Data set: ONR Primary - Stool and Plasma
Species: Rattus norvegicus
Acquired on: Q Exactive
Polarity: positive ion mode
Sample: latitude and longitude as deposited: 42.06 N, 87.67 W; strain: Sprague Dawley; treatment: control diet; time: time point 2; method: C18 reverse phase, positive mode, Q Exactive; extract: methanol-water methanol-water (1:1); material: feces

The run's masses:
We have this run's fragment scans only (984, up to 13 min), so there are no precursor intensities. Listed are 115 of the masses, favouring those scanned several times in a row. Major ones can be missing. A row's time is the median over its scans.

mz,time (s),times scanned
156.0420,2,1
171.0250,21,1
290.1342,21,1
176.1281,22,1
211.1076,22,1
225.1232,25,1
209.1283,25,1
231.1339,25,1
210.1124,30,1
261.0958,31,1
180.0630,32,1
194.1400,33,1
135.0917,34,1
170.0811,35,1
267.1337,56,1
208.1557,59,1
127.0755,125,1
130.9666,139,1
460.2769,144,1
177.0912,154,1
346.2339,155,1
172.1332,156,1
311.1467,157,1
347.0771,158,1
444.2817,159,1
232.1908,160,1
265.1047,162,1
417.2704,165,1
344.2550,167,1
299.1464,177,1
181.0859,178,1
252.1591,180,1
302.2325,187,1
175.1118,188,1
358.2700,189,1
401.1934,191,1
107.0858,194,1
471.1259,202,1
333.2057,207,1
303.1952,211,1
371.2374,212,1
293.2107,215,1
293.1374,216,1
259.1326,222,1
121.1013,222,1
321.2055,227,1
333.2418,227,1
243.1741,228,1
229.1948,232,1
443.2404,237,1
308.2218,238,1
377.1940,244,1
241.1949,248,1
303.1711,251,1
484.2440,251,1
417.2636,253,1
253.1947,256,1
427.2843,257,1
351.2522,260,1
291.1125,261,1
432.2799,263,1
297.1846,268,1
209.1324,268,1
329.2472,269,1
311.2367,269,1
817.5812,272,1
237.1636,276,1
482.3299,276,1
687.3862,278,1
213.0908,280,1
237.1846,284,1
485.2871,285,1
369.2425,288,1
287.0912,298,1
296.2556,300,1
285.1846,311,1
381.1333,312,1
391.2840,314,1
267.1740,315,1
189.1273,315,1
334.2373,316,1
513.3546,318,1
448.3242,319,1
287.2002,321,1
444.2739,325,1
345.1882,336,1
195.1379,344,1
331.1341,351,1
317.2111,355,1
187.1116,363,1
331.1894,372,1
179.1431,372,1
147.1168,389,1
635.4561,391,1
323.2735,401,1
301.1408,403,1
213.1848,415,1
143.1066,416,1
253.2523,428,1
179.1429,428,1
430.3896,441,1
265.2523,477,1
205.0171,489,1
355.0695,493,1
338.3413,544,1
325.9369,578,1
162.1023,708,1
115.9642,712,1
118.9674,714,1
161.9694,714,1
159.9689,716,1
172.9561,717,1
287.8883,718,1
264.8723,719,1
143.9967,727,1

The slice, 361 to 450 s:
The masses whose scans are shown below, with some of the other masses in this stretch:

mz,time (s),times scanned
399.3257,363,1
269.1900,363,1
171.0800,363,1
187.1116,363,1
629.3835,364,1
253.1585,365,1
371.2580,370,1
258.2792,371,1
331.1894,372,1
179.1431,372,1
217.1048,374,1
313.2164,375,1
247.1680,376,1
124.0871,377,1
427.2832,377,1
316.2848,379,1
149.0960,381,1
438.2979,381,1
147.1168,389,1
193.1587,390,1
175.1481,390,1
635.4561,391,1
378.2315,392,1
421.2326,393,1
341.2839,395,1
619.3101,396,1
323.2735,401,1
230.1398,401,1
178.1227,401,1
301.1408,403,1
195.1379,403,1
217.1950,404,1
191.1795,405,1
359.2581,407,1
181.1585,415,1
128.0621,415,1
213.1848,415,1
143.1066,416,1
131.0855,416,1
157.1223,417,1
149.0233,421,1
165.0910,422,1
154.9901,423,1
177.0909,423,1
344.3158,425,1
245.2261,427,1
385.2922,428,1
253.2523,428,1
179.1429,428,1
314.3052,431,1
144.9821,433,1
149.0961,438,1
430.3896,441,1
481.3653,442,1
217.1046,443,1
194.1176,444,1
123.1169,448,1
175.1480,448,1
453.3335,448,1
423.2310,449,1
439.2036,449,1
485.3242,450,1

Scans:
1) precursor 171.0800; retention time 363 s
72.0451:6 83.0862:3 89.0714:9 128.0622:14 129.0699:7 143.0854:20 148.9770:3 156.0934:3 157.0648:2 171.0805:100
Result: The ion is C12H11O+.
Annotated peaks: 171.0805: C12H11O+ (precursor); 157.0648: C11H9O+ (loss of CH2); 143.0854: C11H11+ (loss of CO); 129.0699: C10H9+ (loss of C2H2O); 128.0622: C10H8+•

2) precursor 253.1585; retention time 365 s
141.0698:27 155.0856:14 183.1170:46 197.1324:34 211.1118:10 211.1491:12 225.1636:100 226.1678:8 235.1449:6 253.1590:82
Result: Tentative composition C18H21O+.
Annotated peaks: 253.1590: C18H21O+ (precursor); 225.1636: C17H21+ (loss of CO); 211.1491: C16H19+ (loss of C2H2O); 211.1118: C15H15O+ (loss of C3H6); 197.1324: C15H17+ (loss of C3H4O); 183.1170: C14H15+ (loss of C4H6O); 155.0856: C12H11+ (loss of C6H10O); 141.0698: C11H9+ (loss of C7H12O)

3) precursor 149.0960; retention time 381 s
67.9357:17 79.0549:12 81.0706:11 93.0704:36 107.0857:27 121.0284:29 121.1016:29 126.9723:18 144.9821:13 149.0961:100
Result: The ion is C10H13O+.
Annotated peaks: 149.0961: C10H13O+ (precursor); 121.1016: C9H13+ (loss of CO); 107.0857: C8H11+ (loss of C2H2O); 93.0704: C7H9+ (loss of C3H4O); 81.0706: C6H9+ (loss of C4H4O); 79.0549: C6H7+ (loss of C4H6O)

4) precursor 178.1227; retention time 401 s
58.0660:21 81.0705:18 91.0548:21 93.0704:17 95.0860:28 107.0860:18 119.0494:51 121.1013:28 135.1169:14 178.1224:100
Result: The ion is C11H16NO+.
Ranked candidates for C11H16NO [M]+: (2-formylphenyl)methyl-trimethylazanium, C[N+](C)(C)Cc1ccccc1C=O, p=0.21; trimethyl(phenacyl)azanium, C[N+](C)(C)CC(=O)c1ccccc1, p=0.16; (4-formylphenyl)methyl-trimethylazanium, C[N+](C)(C)Cc1ccc(C=O)cc1, p=0.11; (3-formylphenyl)methyl-trimethylazanium, C[N+](C)(C)Cc1cccc(C=O)c1, p=0.08; not listed, p=0.44
Annotated peaks: 178.1224: C11H16NO+ (precursor); 135.1169: C10H15+ (loss of HNCO); 121.1013: C9H13+ (loss of C2H3NO); 119.0494: C8H7O+ (loss of C3H9N); 107.0860: C8H11+ (loss of C3H5NO); 95.0860: C7H11+ (loss of C4H5NO); 93.0704: C7H9+ (loss of C4H7NO); 91.0548: C7H7+ (loss of C4H9NO); 81.0705: C6H9+ (loss of C5H7NO); 58.0660: C3H8N+ (loss of C8H8O)

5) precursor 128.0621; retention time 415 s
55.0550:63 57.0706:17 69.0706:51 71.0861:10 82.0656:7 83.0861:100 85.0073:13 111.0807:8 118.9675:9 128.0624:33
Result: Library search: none. Formula: undetermined.

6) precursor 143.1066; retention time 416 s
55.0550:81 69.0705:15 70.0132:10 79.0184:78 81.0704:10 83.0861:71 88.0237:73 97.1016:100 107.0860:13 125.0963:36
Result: Ion C8H15O2+, likely [M+H]+ of C8H14O2; structure open.
Annotated peaks: 125.0963: C8H13O+ (loss of H2O); 107.0860: C8H11+ (loss of 2 H2O); 97.1016: C7H13+ (loss of CH2O2); 83.0861: C6H11+ (loss of C2H4O2); 81.0704: C6H9+ (loss of C2H6O2); 69.0705: C5H9+ (loss of C3H6O2); 55.0550: C4H7+ (loss of C4H8O2)

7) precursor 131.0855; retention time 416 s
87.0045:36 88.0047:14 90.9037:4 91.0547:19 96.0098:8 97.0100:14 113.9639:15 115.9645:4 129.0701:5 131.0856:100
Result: Tentative composition C10H11+.

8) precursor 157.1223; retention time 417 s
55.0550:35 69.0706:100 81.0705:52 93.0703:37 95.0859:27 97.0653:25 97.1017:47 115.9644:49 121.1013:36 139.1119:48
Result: Ion C9H17O2+, likely [M+H]+ of C9H16O2; structure open.
Annotated peaks: 139.1119: C9H15O+ (loss of H2O); 121.1013: C9H13+ (loss of 2 H2O); 97.1017: C7H13+ (loss of C2H4O2); 97.0653: C6H9O+ (loss of C3H8O); 95.0859: C7H11+ (loss of C2H6O2); 93.0703: C7H9+; 81.0705: C6H9+ (loss of C3H8O2); 69.0706: C5H9+ (loss of C4H8O2); 55.0550: C4H7+ (loss of C5H10O2)

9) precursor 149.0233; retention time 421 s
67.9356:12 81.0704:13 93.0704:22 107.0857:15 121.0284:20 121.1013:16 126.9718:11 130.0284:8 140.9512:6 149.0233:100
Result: Tentative composition C8H5O3+.

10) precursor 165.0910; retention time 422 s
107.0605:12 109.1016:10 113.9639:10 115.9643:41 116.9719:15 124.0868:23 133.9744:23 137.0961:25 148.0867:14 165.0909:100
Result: Tentative composition C10H13O2+.

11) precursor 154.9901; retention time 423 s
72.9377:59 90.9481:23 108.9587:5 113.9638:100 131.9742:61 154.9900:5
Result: Reads as inorganic or metal-containing ion.

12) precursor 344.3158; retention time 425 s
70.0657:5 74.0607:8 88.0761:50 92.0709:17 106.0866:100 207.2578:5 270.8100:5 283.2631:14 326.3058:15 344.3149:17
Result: Likely N,N-bis(2-hydroxyethyl)hexadecanamide, CCCCCCCCCCCCCCCC(=O)N(CCO)CCO or a close isomer (C20H41NO3, [M+H]+).
Annotated peaks: 344.3149: C20H42NO3+ (precursor); 326.3058: C20H40NO2+ (loss of H2O); 283.2631: C18H35O2+ (loss of C2H7NO); 106.0866: C4H12NO2+; 92.0709: C3H10NO2+; 88.0761: C4H10NO+; 74.0607: C3H8NO+; 70.0657: C4H8N+

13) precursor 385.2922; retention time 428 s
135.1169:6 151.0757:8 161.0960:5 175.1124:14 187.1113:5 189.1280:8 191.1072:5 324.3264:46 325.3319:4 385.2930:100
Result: The ion is C20H42NaO5+. This ion alone may not settle the call.

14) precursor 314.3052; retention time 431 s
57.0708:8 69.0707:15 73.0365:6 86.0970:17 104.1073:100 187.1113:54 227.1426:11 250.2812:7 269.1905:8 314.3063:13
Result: Ion C19H40NO2+, likely [M+H]+ of C19H39NO2; structure open. A better scan would help confirm this.
Ranked candidates for C19H39NO2 [M+H]+: N-[(2R)-1-hydroxy-3-methylbutan-2-yl]tetradecanamide, CCCCCCCCCCCCCC(=O)NC(CO)C(C)C, p=0.14; not listed, p=0.86
Annotated peaks: 314.3063: C19H40NO2+ (precursor); 104.1073: C5H14NO+; 86.0970: C5H12N+; 69.0707: C5H9+; 57.0708: C4H9+

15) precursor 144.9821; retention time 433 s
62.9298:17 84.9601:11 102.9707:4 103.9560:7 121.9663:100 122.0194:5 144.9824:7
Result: Reads as inorganic or metal-containing ion.

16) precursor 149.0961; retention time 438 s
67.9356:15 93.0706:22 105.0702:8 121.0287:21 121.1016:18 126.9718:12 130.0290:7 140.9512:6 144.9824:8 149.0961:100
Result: The ion is C10H13O+.

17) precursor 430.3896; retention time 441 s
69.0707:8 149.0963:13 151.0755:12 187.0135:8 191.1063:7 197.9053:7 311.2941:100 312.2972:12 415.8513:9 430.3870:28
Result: Tentative composition C25H52NO4+. A better scan would help confirm this.
Annotated peaks: 430.3870: C25H52NO4+ (precursor); 311.2941: C20H39O2+ (loss of C5H13NO2); 151.0755: C9H11O2+; 149.0963: C10H13O+; 69.0707: C5H9+

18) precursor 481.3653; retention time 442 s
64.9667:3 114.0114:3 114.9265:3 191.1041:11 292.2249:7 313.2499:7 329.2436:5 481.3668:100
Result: Tentative composition C30H50NaO3+. A better scan would help confirm this.

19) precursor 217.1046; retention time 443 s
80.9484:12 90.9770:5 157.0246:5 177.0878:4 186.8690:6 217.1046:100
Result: Reads as inorganic or metal-containing ion. A better scan would help confirm this.

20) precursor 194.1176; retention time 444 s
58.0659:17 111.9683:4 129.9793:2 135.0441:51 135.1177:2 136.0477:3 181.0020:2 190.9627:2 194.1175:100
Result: Tentatively (4-carboxyphenyl)methyl-trimethylazanium, C[N+](C)(C)Cc1ccc(C(=O)O)cc1 (C11H16NO2, [M]+).
Ranked candidates for C11H16NO2 [M]+: (4-carboxyphenyl)methyl-trimethylazanium, C[N+](C)(C)Cc1ccc(C(=O)O)cc1, p=0.57; (3-carboxyphenyl)methyl-trimethylazanium, C[N+](C)(C)Cc1cccc(C(=O)O)c1, p=0.06; not listed, p=0.37
Annotated peaks: 194.1175: C11H16NO2+ (precursor); 135.1177: C10H15+ (loss of CHNO2); 135.0441: C8H7O2+ (loss of C3H9N); 58.0659: C3H8N+ (loss of C8H8O2)

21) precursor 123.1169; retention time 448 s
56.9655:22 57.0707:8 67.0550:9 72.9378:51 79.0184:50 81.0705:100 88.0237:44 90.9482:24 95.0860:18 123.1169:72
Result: The ion is C9H15+.

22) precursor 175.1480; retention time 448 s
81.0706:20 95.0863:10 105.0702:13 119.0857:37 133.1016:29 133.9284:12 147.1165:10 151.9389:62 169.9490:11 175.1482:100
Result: The ion is C13H19+.
Annotated peaks: 175.1482: C13H19+ (precursor); 147.1165: C11H15+ (loss of C2H4); 133.1016: C10H13+ (loss of C3H6); 119.0857: C9H11+ (loss of C4H8); 105.0702: C8H9+ (loss of C5H10); 95.0863: C7H11+ (loss of C6H8); 81.0706: C6H9+ (loss of C7H10)

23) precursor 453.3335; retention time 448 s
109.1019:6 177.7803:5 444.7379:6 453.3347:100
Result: The ion is C28H46NaO3+. This ion alone may not settle the call.

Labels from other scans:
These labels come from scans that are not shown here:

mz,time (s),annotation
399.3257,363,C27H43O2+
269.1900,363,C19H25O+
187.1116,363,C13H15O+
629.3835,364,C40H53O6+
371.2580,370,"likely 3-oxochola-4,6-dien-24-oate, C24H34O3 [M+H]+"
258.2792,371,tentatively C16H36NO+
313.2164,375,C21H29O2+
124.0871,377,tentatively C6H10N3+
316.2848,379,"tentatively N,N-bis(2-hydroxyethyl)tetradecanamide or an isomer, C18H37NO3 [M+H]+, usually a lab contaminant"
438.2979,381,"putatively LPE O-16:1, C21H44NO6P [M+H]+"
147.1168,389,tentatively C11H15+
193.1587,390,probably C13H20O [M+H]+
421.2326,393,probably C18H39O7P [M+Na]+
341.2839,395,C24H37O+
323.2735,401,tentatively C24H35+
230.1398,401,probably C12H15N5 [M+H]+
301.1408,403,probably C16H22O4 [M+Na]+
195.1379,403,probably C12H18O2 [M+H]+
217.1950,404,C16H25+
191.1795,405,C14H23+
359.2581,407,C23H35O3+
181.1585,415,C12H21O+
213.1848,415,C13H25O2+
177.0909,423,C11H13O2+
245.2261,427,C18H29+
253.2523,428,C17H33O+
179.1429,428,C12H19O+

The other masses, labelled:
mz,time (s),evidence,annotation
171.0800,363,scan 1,C12H11O+
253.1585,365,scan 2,tentatively C18H21O+
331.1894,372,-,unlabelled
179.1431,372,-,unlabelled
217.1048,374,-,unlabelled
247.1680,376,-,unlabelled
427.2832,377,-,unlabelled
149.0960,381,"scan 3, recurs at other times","C10H13O+ (perhaps background, or a peak's tail)"
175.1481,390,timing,probably [M+H-H2O]+ of the molecule that gives 193.1587 (C13H20O)
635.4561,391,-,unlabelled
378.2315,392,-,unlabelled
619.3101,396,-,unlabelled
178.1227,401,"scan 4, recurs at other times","C11H16NO+ (perhaps background, or a peak's tail)"
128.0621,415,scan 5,unlabelled
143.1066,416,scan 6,probably C8H14O2 [M+H]+
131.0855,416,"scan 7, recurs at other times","tentatively C10H11+ (perhaps background, or a peak's tail)"
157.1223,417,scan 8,probably C9H16O2 [M+H]+
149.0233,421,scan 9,tentatively C8H5O3+
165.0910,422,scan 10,tentatively C10H13O2+
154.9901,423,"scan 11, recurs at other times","probably an inorganic or metal-containing ion (perhaps background, or a peak's tail)"
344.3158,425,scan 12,"likely N,N-bis(2-hydroxyethyl)hexadecanamide or an isomer, C20H41NO3 [M+H]+, usually a lab contaminant"
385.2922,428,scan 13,probably C20H42NaO5+
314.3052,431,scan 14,probably C19H39NO2 [M+H]+
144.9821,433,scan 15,probably an inorganic or metal-containing ion
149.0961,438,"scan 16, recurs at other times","probably C10H13O+ (perhaps background, or a peak's tail)"
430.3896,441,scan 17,tentatively C25H52NO4+
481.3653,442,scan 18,tentatively C30H50NaO3+
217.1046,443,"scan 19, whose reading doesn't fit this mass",unlabelled
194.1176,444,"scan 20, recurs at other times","tentatively (4-carboxyphenyl)methyl-trimethylazanium, C11H16NO2 [M]+, usually a lab contaminant (perhaps background, or a peak's tail)"
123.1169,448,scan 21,probably C9H15+
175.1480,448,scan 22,C13H19+
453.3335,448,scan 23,probably C28H46NaO3+
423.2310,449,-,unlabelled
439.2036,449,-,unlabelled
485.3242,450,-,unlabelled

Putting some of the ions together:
- At 390 s, 2 masses probably come from one molecule, C13H20O: 193.1587 [M+H]+ and 175.1481 [M+H-H2O]+.